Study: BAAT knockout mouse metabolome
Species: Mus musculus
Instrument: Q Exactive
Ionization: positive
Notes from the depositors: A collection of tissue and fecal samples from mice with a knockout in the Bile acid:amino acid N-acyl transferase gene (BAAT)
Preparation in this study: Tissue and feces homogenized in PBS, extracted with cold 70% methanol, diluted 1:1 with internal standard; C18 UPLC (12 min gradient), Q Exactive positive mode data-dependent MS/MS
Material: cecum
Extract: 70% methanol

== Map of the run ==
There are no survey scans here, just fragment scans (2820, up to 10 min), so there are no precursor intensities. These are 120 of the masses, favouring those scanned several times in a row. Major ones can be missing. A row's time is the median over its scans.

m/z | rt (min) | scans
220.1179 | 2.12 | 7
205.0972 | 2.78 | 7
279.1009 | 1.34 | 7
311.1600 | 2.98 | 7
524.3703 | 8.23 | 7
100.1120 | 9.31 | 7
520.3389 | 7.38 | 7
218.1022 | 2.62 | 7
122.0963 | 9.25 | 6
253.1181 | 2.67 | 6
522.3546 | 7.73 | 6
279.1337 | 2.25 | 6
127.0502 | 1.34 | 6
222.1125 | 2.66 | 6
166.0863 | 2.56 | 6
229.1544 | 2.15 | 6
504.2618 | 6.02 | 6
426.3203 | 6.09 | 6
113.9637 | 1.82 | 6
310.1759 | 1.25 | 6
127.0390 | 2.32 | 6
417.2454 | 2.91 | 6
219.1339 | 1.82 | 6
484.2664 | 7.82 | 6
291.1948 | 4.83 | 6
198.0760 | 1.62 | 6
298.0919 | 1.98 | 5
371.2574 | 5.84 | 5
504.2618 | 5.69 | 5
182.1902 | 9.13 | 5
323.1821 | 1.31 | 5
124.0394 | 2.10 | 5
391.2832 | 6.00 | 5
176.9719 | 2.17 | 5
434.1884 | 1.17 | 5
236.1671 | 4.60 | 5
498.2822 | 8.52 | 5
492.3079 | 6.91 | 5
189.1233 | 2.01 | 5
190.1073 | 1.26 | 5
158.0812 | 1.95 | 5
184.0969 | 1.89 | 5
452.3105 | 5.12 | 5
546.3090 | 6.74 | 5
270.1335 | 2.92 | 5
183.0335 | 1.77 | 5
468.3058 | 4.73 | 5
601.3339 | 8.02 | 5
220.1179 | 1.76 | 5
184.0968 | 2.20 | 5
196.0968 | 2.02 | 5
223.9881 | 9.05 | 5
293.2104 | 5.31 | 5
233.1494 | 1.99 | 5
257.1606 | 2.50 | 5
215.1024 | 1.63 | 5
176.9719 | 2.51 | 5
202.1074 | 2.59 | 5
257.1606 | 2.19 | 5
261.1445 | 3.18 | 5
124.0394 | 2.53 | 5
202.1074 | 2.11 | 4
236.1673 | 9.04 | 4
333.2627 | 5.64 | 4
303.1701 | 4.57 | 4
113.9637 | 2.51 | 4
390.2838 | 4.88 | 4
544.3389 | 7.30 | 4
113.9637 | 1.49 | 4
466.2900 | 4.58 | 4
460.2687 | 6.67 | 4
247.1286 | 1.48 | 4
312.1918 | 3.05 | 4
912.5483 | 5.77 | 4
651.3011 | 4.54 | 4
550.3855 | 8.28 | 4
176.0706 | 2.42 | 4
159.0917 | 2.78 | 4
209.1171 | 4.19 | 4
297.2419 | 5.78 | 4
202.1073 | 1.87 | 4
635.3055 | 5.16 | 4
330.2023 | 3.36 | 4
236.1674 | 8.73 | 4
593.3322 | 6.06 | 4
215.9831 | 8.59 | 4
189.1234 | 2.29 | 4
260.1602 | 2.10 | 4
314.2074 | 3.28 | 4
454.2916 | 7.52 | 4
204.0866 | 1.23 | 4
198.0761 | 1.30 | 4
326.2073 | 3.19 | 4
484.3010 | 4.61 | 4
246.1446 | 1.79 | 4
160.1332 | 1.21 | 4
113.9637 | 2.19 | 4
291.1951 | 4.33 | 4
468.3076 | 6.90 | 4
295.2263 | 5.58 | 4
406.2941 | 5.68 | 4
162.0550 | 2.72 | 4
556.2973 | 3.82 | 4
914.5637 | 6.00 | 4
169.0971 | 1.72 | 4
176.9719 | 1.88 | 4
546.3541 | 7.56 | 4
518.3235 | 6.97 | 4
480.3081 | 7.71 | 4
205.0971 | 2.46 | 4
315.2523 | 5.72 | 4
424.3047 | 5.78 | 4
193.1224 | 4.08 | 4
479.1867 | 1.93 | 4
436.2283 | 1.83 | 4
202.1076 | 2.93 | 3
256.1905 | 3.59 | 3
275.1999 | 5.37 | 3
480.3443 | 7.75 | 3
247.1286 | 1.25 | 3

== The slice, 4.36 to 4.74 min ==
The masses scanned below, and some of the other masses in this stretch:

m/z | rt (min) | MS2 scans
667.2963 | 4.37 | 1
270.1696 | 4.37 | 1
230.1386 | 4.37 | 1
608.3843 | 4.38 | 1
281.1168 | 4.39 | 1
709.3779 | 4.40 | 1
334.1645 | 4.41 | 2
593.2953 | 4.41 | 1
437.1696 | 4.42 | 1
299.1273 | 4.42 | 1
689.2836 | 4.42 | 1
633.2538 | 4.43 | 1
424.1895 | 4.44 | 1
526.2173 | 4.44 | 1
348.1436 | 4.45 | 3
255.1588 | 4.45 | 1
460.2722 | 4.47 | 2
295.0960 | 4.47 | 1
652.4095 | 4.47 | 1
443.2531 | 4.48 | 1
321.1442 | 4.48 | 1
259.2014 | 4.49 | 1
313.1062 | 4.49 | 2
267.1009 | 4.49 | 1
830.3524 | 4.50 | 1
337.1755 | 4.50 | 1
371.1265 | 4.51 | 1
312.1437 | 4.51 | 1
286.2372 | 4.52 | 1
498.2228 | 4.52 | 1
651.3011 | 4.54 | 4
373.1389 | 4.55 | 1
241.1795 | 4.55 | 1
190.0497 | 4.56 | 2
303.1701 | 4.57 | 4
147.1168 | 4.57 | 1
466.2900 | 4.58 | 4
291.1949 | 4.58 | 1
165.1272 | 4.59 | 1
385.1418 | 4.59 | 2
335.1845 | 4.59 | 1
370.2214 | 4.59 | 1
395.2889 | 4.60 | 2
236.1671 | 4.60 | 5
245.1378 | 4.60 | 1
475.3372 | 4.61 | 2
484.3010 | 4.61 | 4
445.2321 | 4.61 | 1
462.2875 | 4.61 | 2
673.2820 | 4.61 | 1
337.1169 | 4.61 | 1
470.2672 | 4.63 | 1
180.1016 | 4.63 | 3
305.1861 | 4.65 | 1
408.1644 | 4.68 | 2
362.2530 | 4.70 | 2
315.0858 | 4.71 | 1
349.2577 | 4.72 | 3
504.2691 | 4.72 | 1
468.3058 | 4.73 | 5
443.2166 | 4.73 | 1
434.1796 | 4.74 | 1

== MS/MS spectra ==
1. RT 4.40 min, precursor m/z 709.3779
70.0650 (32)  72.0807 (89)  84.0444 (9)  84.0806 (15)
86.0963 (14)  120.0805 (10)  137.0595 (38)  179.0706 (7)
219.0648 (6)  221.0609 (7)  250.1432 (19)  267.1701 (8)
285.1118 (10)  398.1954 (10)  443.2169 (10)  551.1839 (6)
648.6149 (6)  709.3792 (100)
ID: By mass alone: 120.0805 C8H10N+, 86.0963 C5H12N+, 84.0806 C5H10N+, 84.0444 C4H6NO+, 72.0807 C4H10N+, 70.0650 C4H8N+. Often a marker: 86.0963 (leucine or isoleucine immonium), 84.0806 (lysine or pipecolate immonium), 70.0650 (proline immonium); isomers are possible.

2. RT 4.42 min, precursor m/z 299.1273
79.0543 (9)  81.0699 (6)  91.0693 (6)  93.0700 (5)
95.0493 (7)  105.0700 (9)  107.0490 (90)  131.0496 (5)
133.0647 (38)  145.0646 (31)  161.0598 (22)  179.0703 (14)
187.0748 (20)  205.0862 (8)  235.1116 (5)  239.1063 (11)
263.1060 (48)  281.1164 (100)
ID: Formula C18H18O4, ion [M+H]+. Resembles Enterolactone (O=C1OCC(Cc2cccc(O)c2)C1Cc1cccc(O)c1) but not peak for peak; possibly an isomer.
Annotated peaks: 107.0490 C7H7O+; 133.0647 C9H9O+; 145.0646 C10H9O+; 161.0598 C10H9O2+; 179.0703 C10H11O3+; 187.0748 C12H11O2+; 205.0862 C12H13O3+; 235.1116 C17H15O+; 239.1063 C16H15O2+; 263.1060 C18H15O2+; 281.1164 C18H17O3+

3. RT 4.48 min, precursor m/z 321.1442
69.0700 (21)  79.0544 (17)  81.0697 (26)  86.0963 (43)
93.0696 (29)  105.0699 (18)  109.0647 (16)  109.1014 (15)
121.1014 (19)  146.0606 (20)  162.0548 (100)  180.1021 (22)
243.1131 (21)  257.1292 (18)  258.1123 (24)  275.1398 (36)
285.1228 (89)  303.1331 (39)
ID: Likely formula C16H20N2O5 ([M+H]+, ion C16H21N2O5+).
Annotated peaks: 69.0700 C5H9+; 79.0544 C6H7+; 81.0697 C6H9+; 86.0963 C5H12N+; 93.0696 C7H9+; 105.0699 C8H9+; 109.0647 C7H9O+; 109.1014 C8H13+; 121.1014 C9H13+; 146.0606 C9H8NO+; 162.0548 C9H8NO2+; 180.1021 C10H14NO2+; 243.1131 C14H15N2O2+; 257.1292 C15H17N2O2+; 258.1123 C15H16NO3+; 275.1398 C15H19N2O3+; 285.1228 C16H17N2O3+; 303.1331 C16H19N2O4+

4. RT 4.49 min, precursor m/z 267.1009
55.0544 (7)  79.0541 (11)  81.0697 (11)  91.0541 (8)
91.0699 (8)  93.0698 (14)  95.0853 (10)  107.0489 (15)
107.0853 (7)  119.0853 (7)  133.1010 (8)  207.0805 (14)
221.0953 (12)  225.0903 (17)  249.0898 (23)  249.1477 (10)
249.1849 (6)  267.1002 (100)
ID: Ion formula C17H15O3+; adduct and structure open.
Annotated peaks: 55.0544 C4H7+; 79.0541 C6H7+; 81.0697 C6H9+; 91.0541 C7H7+; 93.0698 C7H9+; 107.0489 C7H7O+; 119.0853 C9H11+; 207.0805 C15H11O+; 221.0953 C16H13O+; 225.0903 C15H13O2+; 249.0898 C17H13O2+; 267.1002 C17H15O3+ precursor

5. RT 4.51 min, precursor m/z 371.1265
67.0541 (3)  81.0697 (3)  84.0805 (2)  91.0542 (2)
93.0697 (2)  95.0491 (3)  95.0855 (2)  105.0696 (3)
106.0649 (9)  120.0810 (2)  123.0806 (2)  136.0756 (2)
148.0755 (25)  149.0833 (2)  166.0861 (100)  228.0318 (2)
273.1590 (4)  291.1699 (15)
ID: Best ion formula, uncertain: C16H23N2O6S+. Another ion of the same compound would help confirm this.
Annotated peaks: 106.0649 C7H8N+; 148.0755 C9H10NO+; 166.0861 C9H12NO2+; 273.1590 C16H21N2O2+; 291.1699 C16H23N2O3+

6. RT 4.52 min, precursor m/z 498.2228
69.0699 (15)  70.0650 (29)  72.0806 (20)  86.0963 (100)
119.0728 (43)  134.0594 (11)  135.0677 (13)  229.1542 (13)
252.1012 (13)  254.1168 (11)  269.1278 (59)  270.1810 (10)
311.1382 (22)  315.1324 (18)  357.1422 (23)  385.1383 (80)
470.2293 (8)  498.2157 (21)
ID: Likely formula C26H31N3O7 ([M+H]+, ion C26H32N3O7+).
Candidates for C26H31N3O7 [M+H]+, with the chance of each: CC(=O)NC1Cc2ccc(O)c(c2)Oc2ccc(cc2)CC(C(=O)O)NC(=O)C(CC(C)C)NC1=O (in silico), p=0.07; CCC(C)C1NC(=O)C(NC(C)=O)Cc2ccc(O)c(c2)Oc2ccc(cc2)CC(C(=O)O)NC1=O (in silico), p=0.03; not listed, p=0.90
Annotated peaks: 69.0699 C5H9+; 70.0650 C4H8N+; 72.0806 C4H10N+; 86.0963 C5H12N+; 119.0728 C8H9N+•; 134.0594 C8H8NO+; 135.0677 C8H9NO+•; 229.1542 C11H21N2O3+; 252.1012 C16H14NO2+; 254.1168 C16H16NO2+; 269.1278 C16H17N2O2+; 270.1810 C13H24N3O3+; 311.1382 C18H19N2O3+; 315.1324 C17H19N2O4+; 385.1383 C20H21N2O6+; 470.2293 C25H32N3O6+

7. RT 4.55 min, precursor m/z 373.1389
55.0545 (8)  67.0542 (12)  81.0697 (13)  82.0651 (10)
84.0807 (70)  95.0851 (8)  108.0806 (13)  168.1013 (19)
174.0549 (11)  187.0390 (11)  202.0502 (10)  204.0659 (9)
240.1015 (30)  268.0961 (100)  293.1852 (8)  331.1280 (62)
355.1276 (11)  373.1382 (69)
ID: Best ion formula, uncertain: C19H21N2O6+.
Annotated peaks: 55.0545 C4H7+; 67.0542 C5H7+; 81.0697 C6H9+; 82.0651 C5H8N+; 84.0807 C5H10N+; 95.0851 C7H11+; 108.0806 C7H10N+; 168.1013 C9H14NO2+; 174.0549 C10H8NO2+; 187.0390 C11H7O3+; 202.0502 C11H8NO3+; 204.0659 C11H10NO3+; 240.1015 C15H14NO2+; 268.0961 C16H14NO3+; 331.1280 C17H19N2O5+; 355.1276 C19H19N2O5+; 373.1382 C19H21N2O6+ precursor

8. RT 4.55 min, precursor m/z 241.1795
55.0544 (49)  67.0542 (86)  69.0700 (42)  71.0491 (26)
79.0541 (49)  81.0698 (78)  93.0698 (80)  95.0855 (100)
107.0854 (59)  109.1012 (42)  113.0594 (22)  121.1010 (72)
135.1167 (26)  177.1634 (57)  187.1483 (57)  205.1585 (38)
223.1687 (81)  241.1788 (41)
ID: Level 3: related to the [M+H]+ ion of ilicic acid, C=C(C(=O)O)C1CCC2(C)CCCC(C)(O)C2C1, with -C (-12.0000 Da). So [M+H]+ of C14H24O3. The formula is firmer than the structure.
Annotated peaks: 67.0542 C5H7+; 69.0700 C5H9+; 71.0491 C4H7O+; 79.0541 C6H7+; 81.0698 C6H9+; 93.0698 C7H9+; 95.0855 C7H11+; 107.0854 C8H11+; 109.1012 C8H13+; 121.1010 C9H13+; 135.1167 C10H15+; 177.1634 C13H21+; 187.1483 C14H19+; 205.1585 C14H21O+; 223.1687 C14H23O2+; 241.1788 C14H25O3+ precursor

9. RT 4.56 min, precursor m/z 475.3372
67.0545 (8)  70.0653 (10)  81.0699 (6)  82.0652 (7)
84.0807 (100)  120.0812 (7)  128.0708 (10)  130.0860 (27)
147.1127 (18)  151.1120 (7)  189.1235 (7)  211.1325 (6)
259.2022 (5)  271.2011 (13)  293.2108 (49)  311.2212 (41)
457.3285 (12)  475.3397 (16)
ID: Best ion formula, uncertain: C24H47N2O7+.
Annotated peaks: 67.0545 C5H7+; 70.0653 C4H8N+; 81.0699 C6H9+; 82.0652 C5H8N+; 84.0807 C5H10N+; 120.0812 C8H10N+; 128.0708 C6H10NO2+; 130.0860 C6H12NO2+; 147.1127 C6H15N2O2+; 151.1120 C10H15O+; 189.1235 C8H17N2O3+; 211.1325 C12H19O3+; 259.2022 C13H27N2O3+; 271.2011 C14H27N2O3+; 311.2212 C18H31O4+; 457.3285 C24H45N2O6+; 475.3397 C24H47N2O7+ precursor

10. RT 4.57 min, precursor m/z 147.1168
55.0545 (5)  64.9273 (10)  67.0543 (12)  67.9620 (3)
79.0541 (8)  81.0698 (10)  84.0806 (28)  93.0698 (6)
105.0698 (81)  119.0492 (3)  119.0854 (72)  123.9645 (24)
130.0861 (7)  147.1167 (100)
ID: Precursor loses C2H4 to 119.0854, C3H6 to 105.0698, C5H8 to 79.0541. By mass alone: 119.0854 C9H11+, 105.0698 C8H9+, 93.0698 C7H9+, 81.0698 C6H9+, 79.0541 C6H7+, 67.0543 C5H7+, 55.0545 C4H7+.

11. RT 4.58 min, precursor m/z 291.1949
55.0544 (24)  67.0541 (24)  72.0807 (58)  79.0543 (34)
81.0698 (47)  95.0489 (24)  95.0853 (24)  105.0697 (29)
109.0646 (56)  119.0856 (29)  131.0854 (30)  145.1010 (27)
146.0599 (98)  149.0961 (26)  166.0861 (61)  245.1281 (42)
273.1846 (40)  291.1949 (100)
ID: Ion formula C18H27O3+; adduct and structure open.
Annotated peaks: 55.0544 C4H7+; 67.0541 C5H7+; 79.0543 C6H7+; 81.0698 C6H9+; 95.0489 C6H7O+; 95.0853 C7H11+; 105.0697 C8H9+; 109.0646 C7H9O+; 119.0856 C9H11+; 131.0854 C10H11+; 145.1010 C11H13+; 149.0961 C10H13O+; 273.1846 C18H25O2+; 291.1949 C18H27O3+ precursor

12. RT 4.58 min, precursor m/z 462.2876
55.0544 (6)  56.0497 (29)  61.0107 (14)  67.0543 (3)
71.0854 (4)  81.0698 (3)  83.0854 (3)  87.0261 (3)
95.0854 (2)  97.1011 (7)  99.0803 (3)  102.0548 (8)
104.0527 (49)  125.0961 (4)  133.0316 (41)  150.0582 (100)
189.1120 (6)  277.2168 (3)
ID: Best ion formula, uncertain: C23H44NO6S+.
Annotated peaks: 55.0544 C4H7+; 56.0497 C3H6N+; 61.0107 C2H5S+; 97.1011 C7H13+; 102.0548 C4H8NO2+; 104.0527 C4H10NS+; 125.0961 C8H13O+; 133.0316 C5H9O2S+; 150.0582 C5H12NO2S+; 189.1120 C9H17O4+

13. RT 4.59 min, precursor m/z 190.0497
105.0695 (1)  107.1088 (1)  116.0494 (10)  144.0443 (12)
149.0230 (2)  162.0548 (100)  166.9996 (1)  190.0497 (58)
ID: [M+H]+ of C10H7NO3, probably Kynurenic acid, O=C(O)c1cc(=O)c2ccccc2[nH]1.
Candidates for C10H7NO3 [M+H]+, with the chance of each: Kynurenic acid, O=C(O)c1cc(=O)c2ccccc2[nH]1, p=0.79; 8-hydroxy-2-quinolinecarboxylic acid, O=C(O)c1ccc2cccc(O)c2n1, p=0.05; not listed, p=0.16
Annotated peaks: 116.0494 C8H6N+; 144.0443 C9H6NO+; 162.0548 C9H8NO2+; 190.0497 C10H8NO3+ precursor

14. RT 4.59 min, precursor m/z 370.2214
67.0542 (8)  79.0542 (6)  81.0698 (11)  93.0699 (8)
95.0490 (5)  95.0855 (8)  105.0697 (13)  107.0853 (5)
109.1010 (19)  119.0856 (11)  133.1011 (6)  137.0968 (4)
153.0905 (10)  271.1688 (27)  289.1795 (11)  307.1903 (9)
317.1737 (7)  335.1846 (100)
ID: Likely formula C19H28O6 ([M+NH4]+, ion C19H32NO6+).
Annotated peaks: 67.0542 C5H7+; 79.0542 C6H7+; 81.0698 C6H9+; 93.0699 C7H9+; 95.0490 C6H7O+; 95.0855 C7H11+; 105.0697 C8H9+; 107.0853 C8H11+; 109.1010 C8H13+; 119.0856 C9H11+; 133.1011 C10H13+; 137.0968 C9H13O+; 153.0905 C9H13O2+; 271.1688 C18H23O2+; 289.1795 C18H25O3+; 307.1903 C18H27O4+; 317.1737 C19H25O4+; 335.1846 C19H27O5+

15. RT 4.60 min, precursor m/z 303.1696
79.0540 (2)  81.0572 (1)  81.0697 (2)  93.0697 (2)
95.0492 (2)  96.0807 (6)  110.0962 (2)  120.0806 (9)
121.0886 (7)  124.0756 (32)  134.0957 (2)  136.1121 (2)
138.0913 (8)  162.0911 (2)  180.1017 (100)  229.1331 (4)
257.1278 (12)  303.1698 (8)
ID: Best ion formula, uncertain: C17H23N2O3+.
Annotated peaks: 96.0807 C6H10N+; 120.0806 C8H10N+; 124.0756 C7H10NO+; 138.0913 C8H12NO+; 180.1017 C10H14NO2+; 257.1278 C15H17N2O2+; 303.1698 C17H23N2O3+ precursor

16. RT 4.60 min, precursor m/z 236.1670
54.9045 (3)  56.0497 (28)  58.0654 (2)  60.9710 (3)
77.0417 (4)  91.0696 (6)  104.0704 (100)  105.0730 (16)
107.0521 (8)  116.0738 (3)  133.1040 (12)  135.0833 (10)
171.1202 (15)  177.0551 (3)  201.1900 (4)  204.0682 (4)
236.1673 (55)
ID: Ranked ion formulas (unconfirmed): C11H26NO2S+ 0.50. Top candidate: [M+H]+ of C11H25NO2S. If C11H26NO2S+: assigned ions: 171.1202 C10H19S+, 135.0833 C6H15OS+, 133.1040 C7H17S+, 107.0521 C4H11OS+, 104.0704 C4H10NO2+, 56.0497 C3H6N+.

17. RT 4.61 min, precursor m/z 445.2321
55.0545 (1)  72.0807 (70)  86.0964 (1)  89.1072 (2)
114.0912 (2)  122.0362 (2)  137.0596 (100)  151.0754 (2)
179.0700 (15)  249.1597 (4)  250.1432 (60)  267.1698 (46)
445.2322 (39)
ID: [M+H]+ of C24H32N2O6; best candidate, uncertain: JBIR-94, COc1cc(CCC(=O)NCCCCNC(=O)CCc2ccc(O)c(OC)c2)ccc1O. Class: Phenols.
Candidates for C24H32N2O6 [M+H]+, with the chance of each: JBIR-94, COc1cc(CCC(=O)NCCCCNC(=O)CCc2ccc(O)c(OC)c2)ccc1O, p=0.69; not listed, p=0.31
Annotated peaks: 72.0807 C4H10N+; 137.0596 C8H9O2+; 179.0700 C10H11O3+; 250.1432 C14H20NO3+; 267.1698 C14H23N2O3+; 445.2322 C24H33N2O6+ precursor

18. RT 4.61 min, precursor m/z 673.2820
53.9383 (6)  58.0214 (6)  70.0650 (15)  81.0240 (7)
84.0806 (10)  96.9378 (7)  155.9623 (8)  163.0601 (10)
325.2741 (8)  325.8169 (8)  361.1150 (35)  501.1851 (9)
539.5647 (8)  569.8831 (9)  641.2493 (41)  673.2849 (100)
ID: Best ion formula, uncertain: C34H42N4NaO9+. A better scan would help confirm this.

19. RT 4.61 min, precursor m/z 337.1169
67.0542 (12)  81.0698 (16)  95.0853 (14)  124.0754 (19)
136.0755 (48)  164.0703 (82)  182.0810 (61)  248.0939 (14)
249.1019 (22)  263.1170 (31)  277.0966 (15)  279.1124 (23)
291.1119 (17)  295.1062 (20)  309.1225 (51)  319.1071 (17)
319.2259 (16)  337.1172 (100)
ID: Ranked ion formulas (unconfirmed): C19H17N2O4+ 0.65; C11H21N4O6S+ 0.11. Top candidate: [M+H]+ of C19H16N2O4. If C19H17N2O4+: fragment formulas: 319.1071 C19H15N2O3+, 309.1225 C18H17N2O3+, 295.1062 C17H15N2O3+, 291.1119 C18H15N2O2+, 279.1124 C17H15N2O2+, 277.0966 C17H13N2O2+, 263.1170 C17H15N2O+, 249.1019 C16H13N2O+, 182.0810 C9H12NO3+, 164.0703 C9H10NO2+, 136.0755 C8H10NO+, 124.0754 C7H10NO+, 95.0853 C7H11+, 81.0698 C6H9+, 67.0542 C5H7+. Precursor loses H2O to 319.1071, CO to 309.1225, C2H2O to 295.1062, C2H2O3 to 263.1170.

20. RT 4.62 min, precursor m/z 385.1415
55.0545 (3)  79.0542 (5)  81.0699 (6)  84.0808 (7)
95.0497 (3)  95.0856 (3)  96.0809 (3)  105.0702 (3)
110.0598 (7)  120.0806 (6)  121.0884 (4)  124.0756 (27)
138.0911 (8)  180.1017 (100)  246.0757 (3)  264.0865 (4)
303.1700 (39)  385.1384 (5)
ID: Ranked ion formulas (unconfirmed): C17H25N2O6S+ 0.23. By mass alone: 138.0911 C8H12NO+, 124.0756 C7H10NO+, 120.0806 C8H10N+, 110.0598 C6H8NO+, 84.0808 C5H10N+, 81.0699 C6H9+.

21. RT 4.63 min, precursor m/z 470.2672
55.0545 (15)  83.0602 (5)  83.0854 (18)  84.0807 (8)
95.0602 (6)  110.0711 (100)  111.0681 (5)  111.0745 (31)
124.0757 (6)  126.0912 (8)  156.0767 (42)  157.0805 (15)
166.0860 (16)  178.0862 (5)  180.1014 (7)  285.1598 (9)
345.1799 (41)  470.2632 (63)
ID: By mass alone: 156.0767 C6H10N3O2+, 126.0912 C7H12NO+, 124.0757 C7H10NO+, 110.0711 C5H8N3+, 95.0602 C5H7N2+, 84.0807 C5H10N+, 83.0854 C6H11+, 83.0602 C4H7N2+, 55.0545 C4H7+. Often a marker: 110.0711 (histidine immonium); isomers are possible.

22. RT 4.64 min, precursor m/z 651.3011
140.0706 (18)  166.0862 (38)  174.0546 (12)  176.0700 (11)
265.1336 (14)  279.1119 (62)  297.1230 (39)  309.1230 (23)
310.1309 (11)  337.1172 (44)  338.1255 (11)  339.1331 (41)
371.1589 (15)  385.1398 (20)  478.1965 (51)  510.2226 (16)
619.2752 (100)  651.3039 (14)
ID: Likely formula C34H42N4O9 ([M+H]+, ion C34H43N4O9+). Class: Tetrapyrroles and derivatives.
Candidates for C34H42N4O9 [M+H]+, with the chance of each: COC(=O)C1C(=O)c2c([nH]c(CC3NC(=O)C(C)=C3CCO)c2C)C1c1[nH]c(CC2NC(=O)C(CCO)=C2C)c(C)c1CCC(=O)O (in silico), p=0.06; COC(=O)C1C(=O)c2c([nH]c(Cc3[nH]c(C=O)c(C)c3CCO)c2C)C1c1[nH]c(CC2NC(=O)C(CO)C2C)c(C)c1CCC(=O)O (in silico), p=0.04; not listed, p=0.90
Annotated peaks: 140.0706 C7H10NO2+; 166.0862 C9H12NO2+; 174.0546 C10H8NO2+; 176.0700 C10H10NO2+; 265.1336 C17H17N2O+; 279.1119 C17H15N2O2+; 297.1230 C17H17N2O3+; 309.1230 C18H17N2O3+; 310.1309 C18H18N2O3+•; 337.1172 C19H17N2O4+; 338.1255 C19H18N2O4+•; 339.1331 C19H19N2O4+; 371.1589 C20H23N2O5+; 385.1398 C20H21N2O6+; 478.1965 C26H28N3O6+; 510.2226 C27H32N3O7+; 619.2752 C33H39N4O8+; 651.3039 C34H43N4O9+ precursor

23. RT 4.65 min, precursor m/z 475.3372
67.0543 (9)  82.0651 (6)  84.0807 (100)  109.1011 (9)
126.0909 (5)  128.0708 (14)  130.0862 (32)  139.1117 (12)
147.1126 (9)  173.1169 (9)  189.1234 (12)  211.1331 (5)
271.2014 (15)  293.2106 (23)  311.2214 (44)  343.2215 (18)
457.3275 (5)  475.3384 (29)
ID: Best ion formula, uncertain: C24H47N2O7+.
Annotated peaks: 67.0543 C5H7+; 82.0651 C5H8N+; 84.0807 C5H10N+; 109.1011 C8H13+; 126.0909 C7H12NO+; 128.0708 C6H10NO2+; 130.0862 C6H12NO2+; 139.1117 C9H15O+; 147.1126 C6H15N2O2+; 173.1169 C9H17O3+; 189.1234 C8H17N2O3+; 211.1331 C12H19O3+; 271.2014 C14H27N2O3+; 311.2214 C18H31O4+; 343.2215 C17H31N2O5+; 457.3275 C24H45N2O6+; 475.3384 C24H47N2O7+ precursor

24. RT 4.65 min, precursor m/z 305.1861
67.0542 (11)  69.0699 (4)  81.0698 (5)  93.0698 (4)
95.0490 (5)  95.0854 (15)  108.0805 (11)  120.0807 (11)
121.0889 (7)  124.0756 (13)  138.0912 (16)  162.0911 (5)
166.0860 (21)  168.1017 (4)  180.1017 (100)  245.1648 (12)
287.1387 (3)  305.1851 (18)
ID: Best ion formula, uncertain: C17H25N2O3+. A better scan would help confirm this.
Annotated peaks: 67.0542 C5H7+; 81.0698 C6H9+; 93.0698 C7H9+; 95.0490 C6H7O+; 95.0854 C7H11+; 108.0805 C7H10N+; 120.0807 C8H10N+; 124.0756 C7H10NO+; 138.0912 C8H12NO+; 162.0911 C10H12NO+; 166.0860 C9H12NO2+; 180.1017 C10H14NO2+; 245.1648 C15H21N2O+; 305.1851 C17H25N2O3+ precursor

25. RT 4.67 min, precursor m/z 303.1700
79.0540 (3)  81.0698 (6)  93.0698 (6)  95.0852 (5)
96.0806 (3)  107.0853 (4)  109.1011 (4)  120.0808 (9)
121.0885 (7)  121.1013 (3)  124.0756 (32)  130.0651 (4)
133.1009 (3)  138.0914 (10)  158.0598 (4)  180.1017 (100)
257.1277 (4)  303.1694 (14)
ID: Ion formula C17H23N2O3+; adduct and structure open.
Annotated peaks: 81.0698 C6H9+; 93.0698 C7H9+; 95.0852 C7H11+; 107.0853 C8H11+; 120.0808 C8H10N+; 124.0756 C7H10NO+; 138.0914 C8H12NO+; 180.1017 C10H14NO2+; 257.1277 C15H17N2O2+; 303.1694 C17H23N2O3+ precursor

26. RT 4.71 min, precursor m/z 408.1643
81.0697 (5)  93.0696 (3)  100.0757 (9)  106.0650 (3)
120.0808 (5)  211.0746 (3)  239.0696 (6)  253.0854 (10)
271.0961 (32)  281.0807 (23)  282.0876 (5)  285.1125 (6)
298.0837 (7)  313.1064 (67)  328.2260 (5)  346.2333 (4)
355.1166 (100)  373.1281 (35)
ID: Likely formula C20H22O8 ([M+NH4]+, ion C20H26NO8+).
Candidates for C20H22O8 [M+NH4]+, with the chance of each: COc1cc(CCC(=O)O)cc(-c2cc(CCC(=O)O)cc(OC)c2O)c1O, p=0.19; not listed, p=0.81
Annotated peaks: 81.0697 C6H9+; 271.0961 C16H15O4+; 281.0807 C17H13O4+; 285.1125 C17H17O4+; 313.1064 C18H17O5+; 355.1166 C20H19O6+; 373.1281 C20H21O7+

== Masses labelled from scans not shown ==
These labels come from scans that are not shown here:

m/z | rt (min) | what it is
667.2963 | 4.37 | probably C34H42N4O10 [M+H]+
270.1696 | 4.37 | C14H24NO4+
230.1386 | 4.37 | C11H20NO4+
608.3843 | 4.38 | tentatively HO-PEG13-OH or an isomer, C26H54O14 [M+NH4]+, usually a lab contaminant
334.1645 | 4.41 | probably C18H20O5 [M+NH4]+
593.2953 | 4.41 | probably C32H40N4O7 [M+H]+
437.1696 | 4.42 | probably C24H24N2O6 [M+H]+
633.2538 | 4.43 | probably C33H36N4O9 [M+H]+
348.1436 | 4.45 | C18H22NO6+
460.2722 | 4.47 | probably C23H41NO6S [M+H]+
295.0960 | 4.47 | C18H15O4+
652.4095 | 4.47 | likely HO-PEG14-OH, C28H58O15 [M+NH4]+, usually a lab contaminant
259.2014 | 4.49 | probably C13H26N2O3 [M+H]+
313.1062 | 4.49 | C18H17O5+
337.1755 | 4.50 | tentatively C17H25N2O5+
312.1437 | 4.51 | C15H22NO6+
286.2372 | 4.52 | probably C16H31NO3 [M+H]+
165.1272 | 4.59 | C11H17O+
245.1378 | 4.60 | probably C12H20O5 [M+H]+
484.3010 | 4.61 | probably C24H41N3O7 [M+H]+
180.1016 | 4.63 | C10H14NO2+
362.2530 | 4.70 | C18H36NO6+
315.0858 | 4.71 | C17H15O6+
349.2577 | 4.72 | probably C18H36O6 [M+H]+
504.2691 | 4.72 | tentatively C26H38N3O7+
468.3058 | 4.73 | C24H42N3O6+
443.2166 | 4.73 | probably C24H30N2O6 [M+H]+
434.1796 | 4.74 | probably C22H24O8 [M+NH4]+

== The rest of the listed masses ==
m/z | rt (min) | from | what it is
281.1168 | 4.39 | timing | probably [M+H-H2O]+ of the molecule that gives 299.1273 (tentatively Enterolactone or an isomer)
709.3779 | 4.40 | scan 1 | no label
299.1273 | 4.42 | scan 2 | tentatively Enterolactone or an isomer, C18H18O4 [M+H]+
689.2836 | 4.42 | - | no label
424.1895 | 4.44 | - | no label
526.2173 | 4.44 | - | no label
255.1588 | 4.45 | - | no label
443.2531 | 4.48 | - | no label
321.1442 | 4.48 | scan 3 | probably C16H20N2O5 [M+H]+
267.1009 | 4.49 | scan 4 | C17H15O3+
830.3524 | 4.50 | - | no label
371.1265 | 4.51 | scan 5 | tentatively C16H23N2O6S+
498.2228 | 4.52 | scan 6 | probably C26H31N3O7 [M+H]+
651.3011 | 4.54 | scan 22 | probably C34H42N4O9 [M+H]+
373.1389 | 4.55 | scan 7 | tentatively C19H21N2O6+
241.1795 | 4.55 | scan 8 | probably C14H24O3 [M+H]+
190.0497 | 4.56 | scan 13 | likely Kynurenic acid, C10H7NO3 [M+H]+
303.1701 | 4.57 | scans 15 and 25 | tentatively C17H23N2O3+
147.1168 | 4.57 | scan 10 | no label
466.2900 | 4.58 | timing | probably [M+H-H2O]+ of the molecule that gives 484.3010 (C24H41N3O7)
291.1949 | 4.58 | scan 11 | C18H27O3+
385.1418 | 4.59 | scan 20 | no label
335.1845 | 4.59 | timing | probably [M+H-H2O]+ of the molecule that gives 370.2214 (C19H28O6)
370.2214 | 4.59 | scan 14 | probably C19H28O6 [M+NH4]+
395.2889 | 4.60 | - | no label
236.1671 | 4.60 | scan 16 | no label
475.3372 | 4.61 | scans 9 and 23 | tentatively C24H47N2O7+
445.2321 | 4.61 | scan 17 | tentatively JBIR-94, C24H32N2O6 [M+H]+
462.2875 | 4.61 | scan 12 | tentatively C23H44NO6S+
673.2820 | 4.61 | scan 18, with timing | probably [M+Na]+ of the molecule that gives 651.3011 (C34H42N4O9)
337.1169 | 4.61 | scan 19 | no label
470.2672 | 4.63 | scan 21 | no label
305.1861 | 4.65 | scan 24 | tentatively C17H25N2O3+
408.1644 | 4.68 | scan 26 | probably C20H22O8 [M+NH4]+

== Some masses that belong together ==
- At 4.42 min, 2 masses probably come from one molecule, tentatively Enterolactone or an isomer (C18H18O4): 299.1273 [M+H]+ and 281.1168 [M+H-H2O]+.
- At 4.54 min, 2 masses probably come from one molecule, C34H42N4O9: 651.3011 [M+H]+ and 673.2820 [M+Na]+.
- At 4.59 min, 2 masses probably come from one molecule, C19H28O6: 370.2214 [M+NH4]+ and 335.1845 [M+H-H2O]+.
- At 4.61 min, 2 masses probably come from one molecule, C24H41N3O7: 484.3010 [M+H]+ and 466.2900 [M+H-H2O]+.